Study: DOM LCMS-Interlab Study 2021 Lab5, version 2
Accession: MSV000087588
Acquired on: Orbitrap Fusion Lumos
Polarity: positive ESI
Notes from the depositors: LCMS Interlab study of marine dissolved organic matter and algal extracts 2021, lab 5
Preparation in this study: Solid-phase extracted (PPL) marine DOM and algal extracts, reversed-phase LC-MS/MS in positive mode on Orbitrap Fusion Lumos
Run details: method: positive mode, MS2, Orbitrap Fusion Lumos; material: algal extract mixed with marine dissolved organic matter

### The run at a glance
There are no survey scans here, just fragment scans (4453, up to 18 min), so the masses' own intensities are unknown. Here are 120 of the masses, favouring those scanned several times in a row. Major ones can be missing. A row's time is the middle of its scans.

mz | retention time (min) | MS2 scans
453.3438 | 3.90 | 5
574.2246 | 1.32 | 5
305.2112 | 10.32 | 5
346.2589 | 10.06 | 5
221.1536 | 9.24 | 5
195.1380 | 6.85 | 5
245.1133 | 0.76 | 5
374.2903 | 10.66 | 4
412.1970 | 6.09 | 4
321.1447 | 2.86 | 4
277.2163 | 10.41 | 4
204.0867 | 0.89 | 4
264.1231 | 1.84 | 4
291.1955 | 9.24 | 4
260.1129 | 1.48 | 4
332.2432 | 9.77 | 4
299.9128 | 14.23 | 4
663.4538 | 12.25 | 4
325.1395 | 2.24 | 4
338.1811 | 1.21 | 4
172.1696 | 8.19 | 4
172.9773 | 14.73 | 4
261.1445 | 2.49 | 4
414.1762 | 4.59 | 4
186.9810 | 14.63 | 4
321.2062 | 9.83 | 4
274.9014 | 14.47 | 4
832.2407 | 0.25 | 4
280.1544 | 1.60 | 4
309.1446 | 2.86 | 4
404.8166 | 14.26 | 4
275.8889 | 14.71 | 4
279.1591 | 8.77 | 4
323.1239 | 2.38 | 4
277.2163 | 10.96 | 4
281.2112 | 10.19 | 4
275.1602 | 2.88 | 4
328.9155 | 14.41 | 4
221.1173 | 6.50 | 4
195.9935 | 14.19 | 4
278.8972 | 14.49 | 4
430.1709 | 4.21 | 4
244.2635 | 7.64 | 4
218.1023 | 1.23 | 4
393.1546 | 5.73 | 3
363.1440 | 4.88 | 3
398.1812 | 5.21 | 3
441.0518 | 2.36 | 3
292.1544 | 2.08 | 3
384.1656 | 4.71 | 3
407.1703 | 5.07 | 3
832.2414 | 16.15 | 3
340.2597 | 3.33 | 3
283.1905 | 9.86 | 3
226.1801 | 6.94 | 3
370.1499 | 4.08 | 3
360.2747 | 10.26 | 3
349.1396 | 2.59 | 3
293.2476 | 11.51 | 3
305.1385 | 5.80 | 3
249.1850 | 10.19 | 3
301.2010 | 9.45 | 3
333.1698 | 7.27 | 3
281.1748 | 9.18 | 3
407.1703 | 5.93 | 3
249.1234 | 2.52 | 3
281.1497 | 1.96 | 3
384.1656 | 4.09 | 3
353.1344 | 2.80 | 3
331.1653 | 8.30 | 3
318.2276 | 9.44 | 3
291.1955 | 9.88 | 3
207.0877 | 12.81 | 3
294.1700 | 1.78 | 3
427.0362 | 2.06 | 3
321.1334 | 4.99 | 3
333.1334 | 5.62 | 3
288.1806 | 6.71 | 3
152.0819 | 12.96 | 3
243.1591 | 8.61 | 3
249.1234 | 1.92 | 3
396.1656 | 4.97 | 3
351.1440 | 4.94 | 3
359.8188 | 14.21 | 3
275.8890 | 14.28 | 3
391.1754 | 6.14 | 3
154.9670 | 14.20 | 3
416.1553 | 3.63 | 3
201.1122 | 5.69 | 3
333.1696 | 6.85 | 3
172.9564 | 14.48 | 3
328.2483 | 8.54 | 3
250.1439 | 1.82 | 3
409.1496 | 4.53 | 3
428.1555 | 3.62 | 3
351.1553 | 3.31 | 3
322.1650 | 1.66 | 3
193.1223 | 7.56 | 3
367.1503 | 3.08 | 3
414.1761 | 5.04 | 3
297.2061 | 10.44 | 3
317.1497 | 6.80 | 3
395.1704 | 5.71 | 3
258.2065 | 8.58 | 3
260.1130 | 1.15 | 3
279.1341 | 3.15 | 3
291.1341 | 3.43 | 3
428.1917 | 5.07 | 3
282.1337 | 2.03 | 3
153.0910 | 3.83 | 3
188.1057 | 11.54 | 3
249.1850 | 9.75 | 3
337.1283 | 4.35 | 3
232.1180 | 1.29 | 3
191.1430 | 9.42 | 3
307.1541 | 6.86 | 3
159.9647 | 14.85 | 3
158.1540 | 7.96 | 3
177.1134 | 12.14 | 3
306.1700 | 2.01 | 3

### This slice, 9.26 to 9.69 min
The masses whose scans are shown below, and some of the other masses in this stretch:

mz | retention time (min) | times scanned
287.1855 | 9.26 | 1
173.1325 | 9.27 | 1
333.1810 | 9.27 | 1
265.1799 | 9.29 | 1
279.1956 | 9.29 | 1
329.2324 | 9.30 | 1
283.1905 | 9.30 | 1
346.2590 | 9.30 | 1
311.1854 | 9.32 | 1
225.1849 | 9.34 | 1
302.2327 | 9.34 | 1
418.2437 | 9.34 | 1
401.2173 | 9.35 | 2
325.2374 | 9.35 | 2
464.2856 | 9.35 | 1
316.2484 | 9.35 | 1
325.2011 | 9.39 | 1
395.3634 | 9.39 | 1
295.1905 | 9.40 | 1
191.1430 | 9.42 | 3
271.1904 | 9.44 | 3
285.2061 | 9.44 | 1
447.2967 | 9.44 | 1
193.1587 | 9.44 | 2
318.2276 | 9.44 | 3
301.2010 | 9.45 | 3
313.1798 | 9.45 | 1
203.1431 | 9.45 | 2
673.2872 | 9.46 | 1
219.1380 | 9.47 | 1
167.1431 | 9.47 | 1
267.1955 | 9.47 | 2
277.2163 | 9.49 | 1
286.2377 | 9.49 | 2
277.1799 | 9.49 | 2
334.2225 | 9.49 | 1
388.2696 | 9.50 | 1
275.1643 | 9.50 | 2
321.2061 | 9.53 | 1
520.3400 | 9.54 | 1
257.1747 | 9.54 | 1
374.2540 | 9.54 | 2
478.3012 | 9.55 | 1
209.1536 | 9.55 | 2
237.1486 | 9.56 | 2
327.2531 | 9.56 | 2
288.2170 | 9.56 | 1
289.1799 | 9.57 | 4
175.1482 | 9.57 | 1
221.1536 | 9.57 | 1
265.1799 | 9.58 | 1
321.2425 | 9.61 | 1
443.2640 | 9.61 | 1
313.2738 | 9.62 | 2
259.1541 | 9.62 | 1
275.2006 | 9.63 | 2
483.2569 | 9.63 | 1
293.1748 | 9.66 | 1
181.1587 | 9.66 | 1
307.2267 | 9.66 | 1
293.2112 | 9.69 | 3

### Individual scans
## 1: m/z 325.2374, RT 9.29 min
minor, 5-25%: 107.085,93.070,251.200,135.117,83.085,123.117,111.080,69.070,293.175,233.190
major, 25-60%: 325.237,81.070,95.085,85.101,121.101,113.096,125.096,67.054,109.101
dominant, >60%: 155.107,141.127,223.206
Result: The ion is C19H33O4+.
Peak assignments:
- 325.237 C19H33O4+ (precursor)
- 251.200 C16H27O2+ loss of C3H6O2
- 233.190 C16H25O+ loss of C3H8O3
- 223.206 C15H27O+ loss of C4H6O3
- 155.107 C9H15O2+ loss of C10H18O2
- 141.127 C9H17O+ loss of C10H16O3
- 135.117 C10H15+ loss of C9H18O4
- 125.096 C8H13O+
- 123.117 C9H15+
- 121.101 C9H13+
- 113.096 C7H13O+
- 111.080 C7H11O+
- 109.101 C8H13+
- 107.085 C8H11+
- 95.085 C7H11+
- 93.070 C7H9+
- 85.101 C6H13+
- 83.085 C6H11+
- 81.070 C6H9+
- 69.070 C5H9+
- 67.054 C5H7+

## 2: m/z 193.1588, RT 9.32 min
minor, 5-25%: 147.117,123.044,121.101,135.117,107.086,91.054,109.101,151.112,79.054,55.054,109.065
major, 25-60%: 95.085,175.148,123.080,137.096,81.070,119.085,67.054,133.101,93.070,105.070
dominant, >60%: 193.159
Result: The ion is C13H21O+.
Peak assignments:
- 193.159 C13H21O+ (precursor)
- 175.148 C13H19+ loss of H2O
- 151.112 C10H15O+ loss of C3H6
- 147.117 C11H15+ loss of C2H6O
- 137.096 C9H13O+ loss of C4H8
- 135.117 C10H15+ loss of C3H6O
- 133.101 C10H13+ loss of C3H8O
- 123.080 C8H11O+ loss of C5H10
- 121.101 C9H13+ loss of C4H8O
- 119.085 C9H11+ loss of C4H10O
- 109.101 C8H13+ loss of C5H8O
- 109.065 C7H9O+ loss of C6H12
- 107.086 C8H11+ loss of C5H10O
- 105.070 C8H9+ loss of C5H12O
- 95.085 C7H11+ loss of C6H10O
- 93.070 C7H9+ loss of C6H12O
- 91.054 C7H7+ loss of C6H14O
- 81.070 C6H9+ loss of C7H12O
- 79.054 C6H7+ loss of C7H14O
- 67.054 C5H7+ loss of C8H14O
- 55.054 C4H7+ loss of C9H14O

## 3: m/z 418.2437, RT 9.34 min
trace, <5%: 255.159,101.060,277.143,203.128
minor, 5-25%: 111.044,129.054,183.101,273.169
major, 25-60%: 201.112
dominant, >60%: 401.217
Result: Tentatively (AA-BD)2 cylic, O=C1CCCCC(=O)OCCCCOC(=O)CCCCC(=O)OCCCCO1 (C20H32O8, [M+NH4]+). Class: Carboxylic acids and derivatives.
Peak assignments:
- 401.217 C20H33O8+ loss of NH3
- 273.169 C14H25O5+ loss of C6H11NO3
- 255.159 C14H23O4+ loss of C6H13NO4
- 201.112 C10H17O4+
- 183.101 C10H15O3+
- 129.054 C6H9O3+
- 111.044 C6H7O2+
- 101.060 C5H9O2+
Ranked candidates for C20H32O8 [M+NH4]+:
- 0.70 (AA-BD)2 cylic, O=C1CCCCC(=O)OCCCCOC(=O)CCCCC(=O)OCCCCO1
- 0.30 not listed

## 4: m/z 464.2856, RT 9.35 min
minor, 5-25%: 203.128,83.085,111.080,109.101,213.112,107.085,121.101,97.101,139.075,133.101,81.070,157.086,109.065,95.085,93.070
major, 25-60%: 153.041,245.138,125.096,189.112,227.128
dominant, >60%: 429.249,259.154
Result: The ion is C22H42NO9+.
Peak assignments:
- 259.154 C13H23O5+
- 245.138 C12H21O5+
- 227.128 C12H19O4+
- 213.112 C11H17O4+
- 203.128 C10H19O4+
- 189.112 C9H17O4+
- 157.086 C8H13O3+
- 139.075 C8H11O2+
- 133.101 C10H13+
- 125.096 C8H13O+
- 121.101 C9H13+
- 111.080 C7H11O+
- 109.101 C8H13+
- 109.065 C7H9O+
- 107.085 C8H11+
- 97.101 C7H13+
- 95.085 C7H11+
- 93.070 C7H9+
- 83.085 C6H11+
- 81.070 C6H9+

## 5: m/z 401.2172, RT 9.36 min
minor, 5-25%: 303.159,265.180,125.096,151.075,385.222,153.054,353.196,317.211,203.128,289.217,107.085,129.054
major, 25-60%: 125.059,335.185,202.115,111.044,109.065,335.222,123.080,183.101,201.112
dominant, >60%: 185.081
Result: Appears at about the same time as scan 3, and together they fit one molecule, C20H32O8, as [M+NH4]+ there and [M+H]+ here. So this ion is probably C20H33O8+.
Peak assignments:
- 353.196 C19H29O6+ loss of CH4O2
- 335.185 C19H27O5+
- 303.159 C18H23O4+
- 289.217 C19H29O2+ loss of CH4O6
- 265.180 C16H25O3+ loss of C4H8O5
- 203.128 C10H19O4+ loss of C10H14O4
- 201.112 C10H17O4+
- 185.081 C9H13O4+
- 183.101 C10H15O3+
- 153.054 C8H9O3+
- 151.075 C9H11O2+
- 129.054 C6H9O3+
- 125.096 C8H13O+
- 125.059 C7H9O2+
- 123.080 C8H11O+
- 111.044 C6H7O2+
- 109.065 C7H9O+
- 107.085 C8H11+

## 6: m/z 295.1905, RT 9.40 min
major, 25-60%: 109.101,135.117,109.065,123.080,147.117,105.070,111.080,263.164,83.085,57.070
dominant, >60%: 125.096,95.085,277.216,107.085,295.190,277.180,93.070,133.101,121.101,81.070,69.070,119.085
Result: C17H27O4+; most likely C17H26O4 as [M+H]+. No structure assigned.
Peak assignments:
- 295.190 C17H27O4+ (precursor)
- 277.180 C17H25O3+ loss of H2O
- 263.164 C16H23O3+ loss of CH4O
- 147.117 C11H15+ loss of C6H12O4
- 135.117 C10H15+ loss of C7H12O4
- 133.101 C10H13+ loss of C7H14O4
- 125.096 C8H13O+ loss of C9H14O3
- 123.080 C8H11O+ loss of C9H16O3
- 121.101 C9H13+ loss of C8H14O4
- 119.085 C9H11+ loss of C8H16O4
- 111.080 C7H11O+ loss of C10H16O3
- 109.101 C8H13+ loss of C9H14O4
- 109.065 C7H9O+ loss of C10H18O3
- 107.085 C8H11+ loss of C9H16O4
- 105.070 C8H9+ loss of C9H18O4
- 95.085 C7H11+
- 93.070 C7H9+
- 83.085 C6H11+
- 81.070 C6H9+
- 69.070 C5H9+
- 57.070 C4H9+

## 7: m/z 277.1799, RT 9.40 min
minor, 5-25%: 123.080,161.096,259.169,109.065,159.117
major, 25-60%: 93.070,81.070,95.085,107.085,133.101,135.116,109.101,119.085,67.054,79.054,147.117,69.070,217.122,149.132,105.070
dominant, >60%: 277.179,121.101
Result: The ion is C17H25O3+. This scan alone may not settle the call.
Peak assignments:
- 277.179 C17H25O3+ (precursor)
- 259.169 C17H23O2+ loss of H2O
- 217.122 C14H17O2+ loss of C3H8O
- 161.096 C11H13O+ loss of C6H12O2
- 159.117 C12H15+ loss of C5H10O3
- 149.132 C11H17+ loss of C6H8O3
- 147.117 C11H15+ loss of C6H10O3
- 135.116 C10H15+ loss of C7H10O3
- 133.101 C10H13+ loss of C7H12O3
- 123.080 C8H11O+ loss of C9H14O2
- 121.101 C9H13+ loss of C8H12O3
- 119.085 C9H11+ loss of C8H14O3
- 109.101 C8H13+ loss of C9H12O3
- 109.065 C7H9O+ loss of C10H16O2
- 107.085 C8H11+ loss of C9H14O3
- 105.070 C8H9+ loss of C9H16O3
- 95.085 C7H11+ loss of C10H14O3
- 93.070 C7H9+ loss of C10H16O3
- 81.070 C6H9+ loss of C11H16O3
- 79.054 C6H7+ loss of C11H18O3
- 69.070 C5H9+
- 67.054 C5H7+

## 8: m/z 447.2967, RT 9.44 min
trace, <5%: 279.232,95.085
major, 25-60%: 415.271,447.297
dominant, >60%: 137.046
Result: Formula candidates: C24H39N4O4+ 0.57. Top candidate: [M+H]+ of C24H38N4O4. Assuming C24H39N4O4+: assigned ions: 415.271 C23H35N4O3+, 137.046 C5H5N4O+. Mass differences fit CH4O to 415.271.

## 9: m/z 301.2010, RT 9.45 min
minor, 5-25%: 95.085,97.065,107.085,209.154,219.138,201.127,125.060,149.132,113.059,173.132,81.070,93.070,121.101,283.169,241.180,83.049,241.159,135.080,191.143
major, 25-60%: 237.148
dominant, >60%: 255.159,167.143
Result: C16H29O5+; most likely C16H28O5 as [M+H]+. No structure assigned.
Peak assignments:
- 255.159 C14H23O4+ loss of C2H6O
- 241.180 C14H25O3+ loss of C2H4O2
- 237.148 C14H21O3+
- 219.138 C14H19O2+
- 209.154 C13H21O2+ loss of C3H8O3
- 201.127 C14H17O+
- 191.143 C13H19O+
- 173.132 C13H17+
- 167.143 C11H19O+ loss of C5H10O4
- 149.132 C11H17+ loss of C5H12O5
- 135.080 C9H11O+
- 125.060 C7H9O2+ loss of C9H20O3
- 121.101 C9H13+ loss of C7H16O5
- 113.059 C6H9O2+ loss of C10H20O3
- 107.085 C8H11+ loss of C8H18O5
- 97.065 C6H9O+
- 95.085 C7H11+
- 93.070 C7H9+
- 83.049 C5H7O+
- 81.070 C6H9+

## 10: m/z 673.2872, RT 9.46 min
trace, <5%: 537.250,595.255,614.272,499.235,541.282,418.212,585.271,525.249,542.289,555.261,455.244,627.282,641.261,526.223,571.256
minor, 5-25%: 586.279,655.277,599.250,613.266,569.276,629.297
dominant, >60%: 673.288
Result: Formula candidates: C36H41N4O9+ 0.34. Mass differences fit CO2 to 629.297, C2H4O2 to 613.266.

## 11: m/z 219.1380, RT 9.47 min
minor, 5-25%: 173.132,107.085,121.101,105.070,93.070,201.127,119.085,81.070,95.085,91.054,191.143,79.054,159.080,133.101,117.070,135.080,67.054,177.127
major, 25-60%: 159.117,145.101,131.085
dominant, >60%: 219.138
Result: The ion is C14H19O2+.
Peak assignments:
- 219.138 C14H19O2+ (precursor)
- 201.127 C14H17O+ loss of H2O
- 191.143 C13H19O+ loss of CO
- 177.127 C12H17O+ loss of C2H2O
- 173.132 C13H17+ loss of CH2O2
- 159.117 C12H15+ loss of C2H4O2
- 159.080 C11H11O+ loss of C3H8O
- 145.101 C11H13+ loss of C3H6O2
- 135.080 C9H11O+ loss of C5H8O
- 133.101 C10H13+ loss of C4H6O2
- 131.085 C10H11+ loss of C4H8O2
- 121.101 C9H13+ loss of C5H6O2
- 119.085 C9H11+ loss of C5H8O2
- 117.070 C9H9+ loss of C5H10O2
- 107.085 C8H11+ loss of C6H8O2
- 105.070 C8H9+ loss of C6H10O2
- 95.085 C7H11+ loss of C7H8O2
- 93.070 C7H9+ loss of C7H10O2
- 91.054 C7H7+ loss of C7H12O2
- 81.070 C6H9+ loss of C8H10O2
- 79.054 C6H7+ loss of C8H12O2
- 67.054 C5H7+ loss of C9H12O2

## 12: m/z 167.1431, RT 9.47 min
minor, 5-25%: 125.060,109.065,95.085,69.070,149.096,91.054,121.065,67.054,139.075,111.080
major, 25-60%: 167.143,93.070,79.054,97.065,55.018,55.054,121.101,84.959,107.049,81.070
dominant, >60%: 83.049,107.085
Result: C11H19O+; most likely C11H18O as [M+H]+. No structure assigned.
Peak assignments:
- 167.143 C11H19O+ (precursor)
- 121.101 C9H13+ loss of C2H6O
- 111.080 C7H11O+ loss of C4H8
- 109.065 C7H9O+ loss of C4H10
- 107.085 C8H11+ loss of C3H8O
- 97.065 C6H9O+ loss of C5H10
- 95.085 C7H11+ loss of C4H8O
- 93.070 C7H9+ loss of C4H10O
- 91.054 C7H7+
- 83.049 C5H7O+ loss of C6H12
- 81.070 C6H9+ loss of C5H10O
- 79.054 C6H7+ loss of C5H12O
- 69.070 C5H9+ loss of C6H10O
- 67.054 C5H7+ loss of C6H12O
- 55.054 C4H7+ loss of C7H12O
- 55.018 C3H3O+ loss of C8H16
Ranked candidates for C11H18O [M+H]+:
- 0.43 2,4-Undecadienal, CCCCCCC=CC=CC=O
- 0.11 undec-4-en-1-yn-3-ol, C#CC(O)C=CCCCCCC
- 0.46 not listed

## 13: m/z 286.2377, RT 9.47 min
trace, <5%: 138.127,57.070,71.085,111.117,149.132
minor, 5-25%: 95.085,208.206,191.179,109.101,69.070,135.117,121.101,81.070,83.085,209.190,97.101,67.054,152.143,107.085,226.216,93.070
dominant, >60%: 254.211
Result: C16H32NO3+; most likely C16H31NO3 as [M+H]+. No structure assigned.
Peak assignments:
- 254.211 C15H28NO2+ loss of CH4O
- 226.216 C14H28NO+ loss of C2H4O2
- 209.190 C14H25O+ loss of C2H7NO2
- 208.206 C14H26N+ loss of C2H6O3
- 191.179 C14H23+
- 152.143 C10H18N+ loss of C6H14O3
- 149.132 C11H17+
- 138.127 C9H16N+ loss of C7H16O3
- 135.117 C10H15+
- 121.101 C9H13+
- 111.117 C8H15+ loss of C8H17NO3
- 109.101 C8H13+ loss of C8H19NO3
- 107.085 C8H11+
- 97.101 C7H13+ loss of C9H19NO3
- 95.085 C7H11+ loss of C9H21NO3
- 93.070 C7H9+
- 83.085 C6H11+
- 81.070 C6H9+
- 71.085 C5H11+
- 69.070 C5H9+
- 67.054 C5H7+
- 57.070 C4H9+

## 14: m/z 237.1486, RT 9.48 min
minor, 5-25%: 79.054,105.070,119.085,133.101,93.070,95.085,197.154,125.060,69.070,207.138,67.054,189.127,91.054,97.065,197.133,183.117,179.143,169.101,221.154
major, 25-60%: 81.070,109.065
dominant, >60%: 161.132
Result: The ion is C14H21O3+. Possibly formed in the source.
Peak assignments:
- 207.138 C13H19O2+ loss of CH2O
- 189.127 C13H17O+ loss of CH4O2
- 183.117 C14H15+ loss of 3 H2O
- 179.143 C12H19O+ loss of C2H2O2
- 169.101 C13H13+
- 161.132 C12H17+ loss of C2H4O3
- 133.101 C10H13+ loss of C4H8O3
- 125.060 C7H9O2+ loss of C7H12O
- 119.085 C9H11+ loss of C5H10O3
- 109.065 C7H9O+ loss of C7H12O2
- 105.070 C8H9+ loss of C6H12O3
- 97.065 C6H9O+ loss of C8H12O2
- 95.085 C7H11+ loss of C7H10O3
- 93.070 C7H9+ loss of C7H12O3
- 91.054 C7H7+ loss of C7H14O3
- 81.070 C6H9+ loss of C8H12O3
- 79.054 C6H7+ loss of C8H14O3
- 69.070 C5H9+ loss of C9H12O3
- 67.054 C5H7+ loss of C9H14O3

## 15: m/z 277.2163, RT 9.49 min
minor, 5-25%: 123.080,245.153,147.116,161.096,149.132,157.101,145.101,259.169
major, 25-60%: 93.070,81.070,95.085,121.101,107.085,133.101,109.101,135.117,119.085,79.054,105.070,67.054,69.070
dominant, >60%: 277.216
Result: The ion is C18H29O2+.
Peak assignments:
- 277.216 C18H29O2+ (precursor)
- 161.096 C11H13O+ loss of C7H16O
- 149.132 C11H17+ loss of C7H12O2
- 147.116 C11H15+ loss of C7H14O2
- 145.101 C11H13+ loss of C7H16O2
- 135.117 C10H15+ loss of C8H14O2
- 133.101 C10H13+ loss of C8H16O2
- 123.080 C8H11O+ loss of C10H18O
- 121.101 C9H13+ loss of C9H16O2
- 119.085 C9H11+ loss of C9H18O2
- 109.101 C8H13+ loss of C10H16O2
- 107.085 C8H11+ loss of C10H18O2
- 105.070 C8H9+ loss of C10H20O2
- 95.085 C7H11+ loss of C11H18O2
- 93.070 C7H9+ loss of C11H20O2
- 81.070 C6H9+ loss of C12H20O2
- 79.054 C6H7+ loss of C12H22O2
- 69.070 C5H9+
- 67.054 C5H7+

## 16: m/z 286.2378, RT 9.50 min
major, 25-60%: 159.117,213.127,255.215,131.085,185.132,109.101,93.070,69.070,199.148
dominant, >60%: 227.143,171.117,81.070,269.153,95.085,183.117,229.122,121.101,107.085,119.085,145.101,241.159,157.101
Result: Best ion formula, uncertain: C16H32NO3+. Much of the strong signal is not assigned to this ion.

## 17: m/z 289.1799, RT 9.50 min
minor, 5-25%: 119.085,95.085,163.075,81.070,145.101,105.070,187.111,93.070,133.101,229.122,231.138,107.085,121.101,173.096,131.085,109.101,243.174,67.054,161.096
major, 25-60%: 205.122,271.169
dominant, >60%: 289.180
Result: The ion is C18H25O3+.
Peak assignments:
- 289.180 C18H25O3+ (precursor)
- 271.169 C18H23O2+ loss of H2O
- 243.174 C17H23O+ loss of CH2O2
- 231.138 C15H19O2+ loss of C3H6O
- 229.122 C15H17O2+ loss of C3H8O
- 205.122 C13H17O2+ loss of C5H8O
- 187.111 C13H15O+ loss of C5H10O2
- 173.096 C12H13O+ loss of C6H12O2
- 163.075 C10H11O2+ loss of C8H14O
- 161.096 C11H13O+ loss of C7H12O2
- 145.101 C11H13+ loss of C7H12O3
- 133.101 C10H13+ loss of C8H12O3
- 131.085 C10H11+ loss of C8H14O3
- 121.101 C9H13+ loss of C9H12O3
- 119.085 C9H11+ loss of C9H14O3
- 109.101 C8H13+ loss of C10H12O3
- 107.085 C8H11+ loss of C10H14O3
- 105.070 C8H9+ loss of C10H16O3
- 95.085 C7H11+ loss of C11H14O3
- 93.070 C7H9+ loss of C11H16O3
- 81.070 C6H9+
- 67.054 C5H7+

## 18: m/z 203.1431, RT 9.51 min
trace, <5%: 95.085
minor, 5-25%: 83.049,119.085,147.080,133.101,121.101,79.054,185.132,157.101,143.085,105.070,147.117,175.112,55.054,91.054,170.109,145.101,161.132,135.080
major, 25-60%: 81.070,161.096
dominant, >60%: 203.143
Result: The ion is C14H19O+.
Peak assignments:
- 203.143 C14H19O+ (precursor)
- 185.132 C14H17+ loss of H2O
- 175.112 C12H15O+ loss of C2H4
- 170.109 C13H14+•
- 161.132 C12H17+ loss of C2H2O
- 161.096 C11H13O+ loss of C3H6
- 157.101 C12H13+ loss of C2H6O
- 147.117 C11H15+ loss of C3H4O
- 147.080 C10H11O+ loss of C4H8
- 145.101 C11H13+ loss of C3H6O
- 143.085 C11H11+ loss of C3H8O
- 135.080 C9H11O+ loss of C5H8
- 133.101 C10H13+ loss of C4H6O
- 121.101 C9H13+ loss of C5H6O
- 119.085 C9H11+ loss of C5H8O
- 105.070 C8H9+ loss of C6H10O
- 95.085 C7H11+ loss of C7H8O
- 91.054 C7H7+ loss of C7H12O
- 83.049 C5H7O+ loss of C9H12
- 81.070 C6H9+ loss of C8H10O
- 79.054 C6H7+ loss of C8H12O
- 55.054 C4H7+ loss of C10H12O

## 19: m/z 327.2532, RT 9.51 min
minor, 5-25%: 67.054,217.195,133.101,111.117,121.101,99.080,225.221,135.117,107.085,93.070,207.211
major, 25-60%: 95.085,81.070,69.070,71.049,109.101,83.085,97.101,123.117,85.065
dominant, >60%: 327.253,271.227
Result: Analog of MG 18:1; mass difference -30.0470, -C2H6. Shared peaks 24, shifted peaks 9. Ion C19H35O4+, neutral C19H34O4. The scaffold is a hypothesis.
Peak assignments:
- 327.253 C19H35O4+ (precursor)
- 217.195 C16H25+
- 135.117 C10H15+ loss of C9H20O4
- 133.101 C10H13+
- 123.117 C9H15+
- 121.101 C9H13+
- 111.117 C8H15+
- 109.101 C8H13+
- 107.085 C8H11+
- 99.080 C6H11O+
- 97.101 C7H13+
- 95.085 C7H11+
- 93.070 C7H9+
- 85.065 C5H9O+
- 83.085 C6H11+
- 81.070 C6H9+
- 71.049 C4H7O+
- 69.070 C5H9+
- 67.054 C5H7+

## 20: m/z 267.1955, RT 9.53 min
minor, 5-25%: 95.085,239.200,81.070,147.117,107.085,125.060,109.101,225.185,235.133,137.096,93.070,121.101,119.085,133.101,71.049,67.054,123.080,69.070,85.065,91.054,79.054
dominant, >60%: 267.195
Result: Level 3: related to the [M+H]+ ion of b-Caryophyllene oxide, C=C1CCC2OC2(C)CCC2C1CC2(C)C, with +CH2O2 (+46.0055 Da). 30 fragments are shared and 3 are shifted. That gives C16H26O3 ([M+H]+). The link is tentative.
Peak assignments:
- 267.195 C16H27O3+ (precursor)
- 147.117 C11H15+ loss of C5H12O3
- 137.096 C9H13O+ loss of C7H14O2
- 133.101 C10H13+ loss of C6H14O3
- 125.060 C7H9O2+ loss of C9H18O
- 123.080 C8H11O+ loss of C8H16O2
- 121.101 C9H13+ loss of C7H14O3
- 119.085 C9H11+ loss of C7H16O3
- 109.101 C8H13+ loss of C8H14O3
- 107.085 C8H11+ loss of C8H16O3
- 95.085 C7H11+ loss of C9H16O3
- 93.070 C7H9+ loss of C9H18O3
- 91.054 C7H7+ loss of C9H20O3
- 85.065 C5H9O+ loss of C11H18O2
- 81.070 C6H9+ loss of C10H18O3
- 79.054 C6H7+ loss of C10H20O3
- 71.049 C4H7O+ loss of C12H20O2
- 69.070 C5H9+ loss of C11H18O3
- 67.054 C5H7+

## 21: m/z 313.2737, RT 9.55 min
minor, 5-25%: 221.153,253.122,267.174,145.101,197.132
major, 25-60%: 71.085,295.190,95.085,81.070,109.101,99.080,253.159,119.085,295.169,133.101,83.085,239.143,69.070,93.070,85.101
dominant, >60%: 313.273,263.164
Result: The ion is C19H37O3+. This scan alone may not settle the call.
Peak assignments:
- 313.273 C19H37O3+ (precursor)
- 145.101 C11H13+
- 133.101 C10H13+
- 119.085 C9H11+
- 109.101 C8H13+
- 99.080 C6H11O+
- 95.085 C7H11+
- 93.070 C7H9+
- 85.101 C6H13+
- 83.085 C6H11+
- 81.070 C6H9+
- 71.085 C5H11+
- 69.070 C5H9+

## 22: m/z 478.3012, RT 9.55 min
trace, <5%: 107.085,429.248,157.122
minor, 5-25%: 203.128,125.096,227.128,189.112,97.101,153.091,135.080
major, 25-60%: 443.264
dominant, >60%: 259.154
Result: Best ion formula, uncertain: C23H44NO9+.
Peak assignments:
- 443.264 C23H39O8+ loss of H2O + NH3
- 259.154 C13H23O5+
- 227.128 C12H19O4+
- 203.128 C10H19O4+
- 189.112 C9H17O4+
- 153.091 C9H13O2+
- 135.080 C9H11O+
- 125.096 C8H13O+
- 107.085 C8H11+
- 97.101 C7H13+

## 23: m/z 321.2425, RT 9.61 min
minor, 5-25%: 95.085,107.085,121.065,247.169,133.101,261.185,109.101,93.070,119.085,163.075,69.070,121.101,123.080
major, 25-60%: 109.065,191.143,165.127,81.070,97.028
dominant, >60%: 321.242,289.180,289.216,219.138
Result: The ion is C20H33O3+.
Peak assignments:
- 321.242 C20H33O3+ (precursor)
- 289.216 C19H29O2+ loss of CH4O
- 261.185 C17H25O2+ loss of C3H8O
- 247.169 C16H23O2+ loss of C4H10O
- 219.138 C14H19O2+ loss of C6H14O
- 191.143 C13H19O+ loss of C7H14O2
- 165.127 C11H17O+ loss of C9H16O2
- 163.075 C10H11O2+ loss of C10H22O
- 133.101 C10H13+ loss of C10H20O3
- 123.080 C8H11O+ loss of C12H22O2
- 121.101 C9H13+
- 121.065 C8H9O+
- 119.085 C9H11+
- 109.101 C8H13+
- 109.065 C7H9O+
- 107.085 C8H11+
- 97.028 C5H5O2+
- 95.085 C7H11+
- 93.070 C7H9+
- 81.070 C6H9+
- 69.070 C5H9+

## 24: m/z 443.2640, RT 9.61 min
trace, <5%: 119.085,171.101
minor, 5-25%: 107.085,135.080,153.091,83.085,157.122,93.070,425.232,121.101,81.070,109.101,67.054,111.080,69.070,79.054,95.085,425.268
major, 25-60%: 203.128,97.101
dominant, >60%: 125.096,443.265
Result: C23H39O8+; most likely C23H38O8 as [M+H]+. No structure assigned.
Peak assignments:
- 443.265 C23H39O8+ (precursor)
- 203.128 C10H19O4+
- 171.101 C9H15O3+
- 157.122 C9H17O2+
- 153.091 C9H13O2+
- 135.080 C9H11O+
- 125.096 C8H13O+
- 121.101 C9H13+
- 119.085 C9H11+
- 111.080 C7H11O+
- 109.101 C8H13+
- 107.085 C8H11+
- 97.101 C7H13+
- 95.085 C7H11+
- 93.070 C7H9+
- 83.085 C6H11+
- 81.070 C6H9+
- 79.054 C6H7+
- 69.070 C5H9+
- 67.054 C5H7+

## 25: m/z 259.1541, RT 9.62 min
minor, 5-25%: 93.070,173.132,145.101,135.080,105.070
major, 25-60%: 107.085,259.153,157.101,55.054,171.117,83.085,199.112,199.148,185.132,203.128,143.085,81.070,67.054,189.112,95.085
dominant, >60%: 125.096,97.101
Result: C13H23O5+; most likely C13H22O5 as [M+H]+. No structure assigned.
Peak assignments:
- 259.153 C13H23O5+ (precursor)
- 203.128 C10H19O4+ loss of C3H4O
- 189.112 C9H17O4+ loss of C4H6O
- 157.101 C12H13+
- 145.101 C11H13+
- 143.085 C11H11+
- 135.080 C9H11O+
- 125.096 C8H13O+ loss of C5H10O4
- 107.085 C8H11+ loss of C5H12O5
- 105.070 C8H9+
- 97.101 C7H13+ loss of C6H10O5
- 95.085 C7H11+ loss of C6H12O5
- 93.070 C7H9+ loss of C6H14O5
- 83.085 C6H11+ loss of C7H12O5
- 81.070 C6H9+ loss of C7H14O5
- 67.054 C5H7+ loss of C8H16O5
- 55.054 C4H7+
Ranked candidates for C13H22O5 [M+H]+:
- 0.07 O=C(O)CCCCCCCC(=O)OCC=CCO (in silico)
- 0.03 10-(oxiran-2-ylmethoxy)-10-oxodecanoic acid, O=C(O)CCCCCCCCC(=O)OCC1CO1
- 0.90 not listed

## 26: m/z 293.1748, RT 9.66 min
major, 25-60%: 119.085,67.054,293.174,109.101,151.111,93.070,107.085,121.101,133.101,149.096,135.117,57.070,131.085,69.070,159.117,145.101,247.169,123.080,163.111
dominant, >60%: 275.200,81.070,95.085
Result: The ion is C17H25O4+. This scan alone may not settle the call.
Peak assignments:
- 293.174 C17H25O4+ (precursor)
- 247.169 C16H23O2+ loss of CH2O2
- 163.111 C11H15O+ loss of C6H10O3
- 159.117 C12H15+ loss of C5H10O4
- 151.111 C10H15O+ loss of C7H10O3
- 149.096 C10H13O+ loss of C7H12O3
- 145.101 C11H13+ loss of C6H12O4
- 135.117 C10H15+ loss of C7H10O4
- 133.101 C10H13+ loss of C7H12O4
- 131.085 C10H11+ loss of C7H14O4
- 123.080 C8H11O+ loss of C9H14O3
- 121.101 C9H13+ loss of C8H12O4
- 119.085 C9H11+ loss of C8H14O4
- 109.101 C8H13+ loss of C9H12O4
- 107.085 C8H11+ loss of C9H14O4
- 95.085 C7H11+ loss of C10H14O4
- 93.070 C7H9+
- 81.070 C6H9+
- 69.070 C5H9+
- 67.054 C5H7+
- 57.070 C4H9+

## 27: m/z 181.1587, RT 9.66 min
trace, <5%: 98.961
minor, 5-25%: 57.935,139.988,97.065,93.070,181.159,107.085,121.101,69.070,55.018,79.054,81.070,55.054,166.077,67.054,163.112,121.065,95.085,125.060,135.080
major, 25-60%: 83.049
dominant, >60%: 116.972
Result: The ion is C12H21O+.

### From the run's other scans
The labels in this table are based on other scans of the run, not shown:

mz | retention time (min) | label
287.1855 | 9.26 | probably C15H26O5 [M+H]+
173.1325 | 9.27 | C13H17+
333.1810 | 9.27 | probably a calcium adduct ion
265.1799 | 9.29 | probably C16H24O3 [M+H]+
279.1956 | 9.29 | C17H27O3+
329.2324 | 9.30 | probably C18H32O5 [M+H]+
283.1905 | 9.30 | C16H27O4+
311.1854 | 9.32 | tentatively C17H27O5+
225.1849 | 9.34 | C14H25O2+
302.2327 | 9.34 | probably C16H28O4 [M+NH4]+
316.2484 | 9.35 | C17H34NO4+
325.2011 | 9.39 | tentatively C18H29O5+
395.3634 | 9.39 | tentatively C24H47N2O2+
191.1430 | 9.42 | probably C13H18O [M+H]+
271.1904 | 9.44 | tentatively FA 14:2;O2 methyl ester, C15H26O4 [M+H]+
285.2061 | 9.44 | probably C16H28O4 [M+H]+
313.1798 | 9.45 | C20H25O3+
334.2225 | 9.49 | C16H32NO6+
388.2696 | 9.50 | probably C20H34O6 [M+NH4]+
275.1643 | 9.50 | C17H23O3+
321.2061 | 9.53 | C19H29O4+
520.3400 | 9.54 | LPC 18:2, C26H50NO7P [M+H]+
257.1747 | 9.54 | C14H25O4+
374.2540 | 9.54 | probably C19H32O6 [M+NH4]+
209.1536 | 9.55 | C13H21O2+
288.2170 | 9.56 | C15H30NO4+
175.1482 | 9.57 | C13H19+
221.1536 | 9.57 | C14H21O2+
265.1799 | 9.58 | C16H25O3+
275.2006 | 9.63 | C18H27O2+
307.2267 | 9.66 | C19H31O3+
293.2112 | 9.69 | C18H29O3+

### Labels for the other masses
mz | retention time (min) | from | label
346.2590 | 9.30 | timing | probably [M+NH4]+ of the molecule that gives 329.2324 (C18H32O5)
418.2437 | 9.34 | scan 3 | tentatively (AA-BD)2 cylic, C20H32O8 [M+NH4]+, usually a lab contaminant
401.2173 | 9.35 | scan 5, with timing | probably [M+H]+ of the molecule that gives 418.2437 (tentatively (AA-BD)2 cylic), usually a lab contaminant
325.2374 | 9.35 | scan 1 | C19H33O4+
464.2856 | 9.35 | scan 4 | C22H42NO9+
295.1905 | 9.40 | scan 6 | probably C17H26O4 [M+H]+
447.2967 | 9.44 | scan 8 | no label
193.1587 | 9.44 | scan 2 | C13H21O+
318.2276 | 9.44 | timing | probably [M+NH4]+ of the molecule that gives 301.2010 (C16H28O5)
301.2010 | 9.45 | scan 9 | probably C16H28O5 [M+H]+
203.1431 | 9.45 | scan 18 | C14H19O+, in a PEG-type series, so probably a contaminant
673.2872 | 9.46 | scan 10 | no label
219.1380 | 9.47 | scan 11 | C14H19O2+
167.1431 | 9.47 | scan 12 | probably C11H18O [M+H]+
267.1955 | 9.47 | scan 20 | probably C16H26O3 [M+H]+
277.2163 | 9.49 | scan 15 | C18H29O2+
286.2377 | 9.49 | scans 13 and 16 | probably C16H31NO3 [M+H]+
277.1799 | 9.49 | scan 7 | probably C17H25O3+
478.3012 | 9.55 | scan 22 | tentatively C23H44NO9+
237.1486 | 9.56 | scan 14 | C14H21O3+
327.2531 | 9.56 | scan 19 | C19H35O4+
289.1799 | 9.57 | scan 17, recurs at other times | C18H25O3+ (perhaps background, or a peak's tail)
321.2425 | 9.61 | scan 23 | C20H33O3+
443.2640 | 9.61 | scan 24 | probably C23H38O8 [M+H]+
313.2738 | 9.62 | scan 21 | probably C19H37O3+
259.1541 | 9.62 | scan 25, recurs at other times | probably C13H22O5 [M+H]+ (perhaps background, or a peak's tail)
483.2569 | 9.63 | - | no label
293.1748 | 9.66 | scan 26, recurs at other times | probably C17H25O4+ (perhaps background, or a peak's tail)
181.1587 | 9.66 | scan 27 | probably C12H21O+

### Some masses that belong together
- At 9.30 min, 2 masses probably come from one molecule, C18H32O5: 329.2324 [M+H]+ and 346.2590 [M+NH4]+.
- At 9.34 min, 2 masses probably come from one molecule, tentatively (AA-BD)2 cylic (C20H32O8), usually a lab contaminant: 418.2437 [M+NH4]+ and 401.2173 [M+H]+.
- At 9.45 min, 2 masses probably come from one molecule, C16H28O5: 301.2010 [M+H]+ and 318.2276 [M+NH4]+.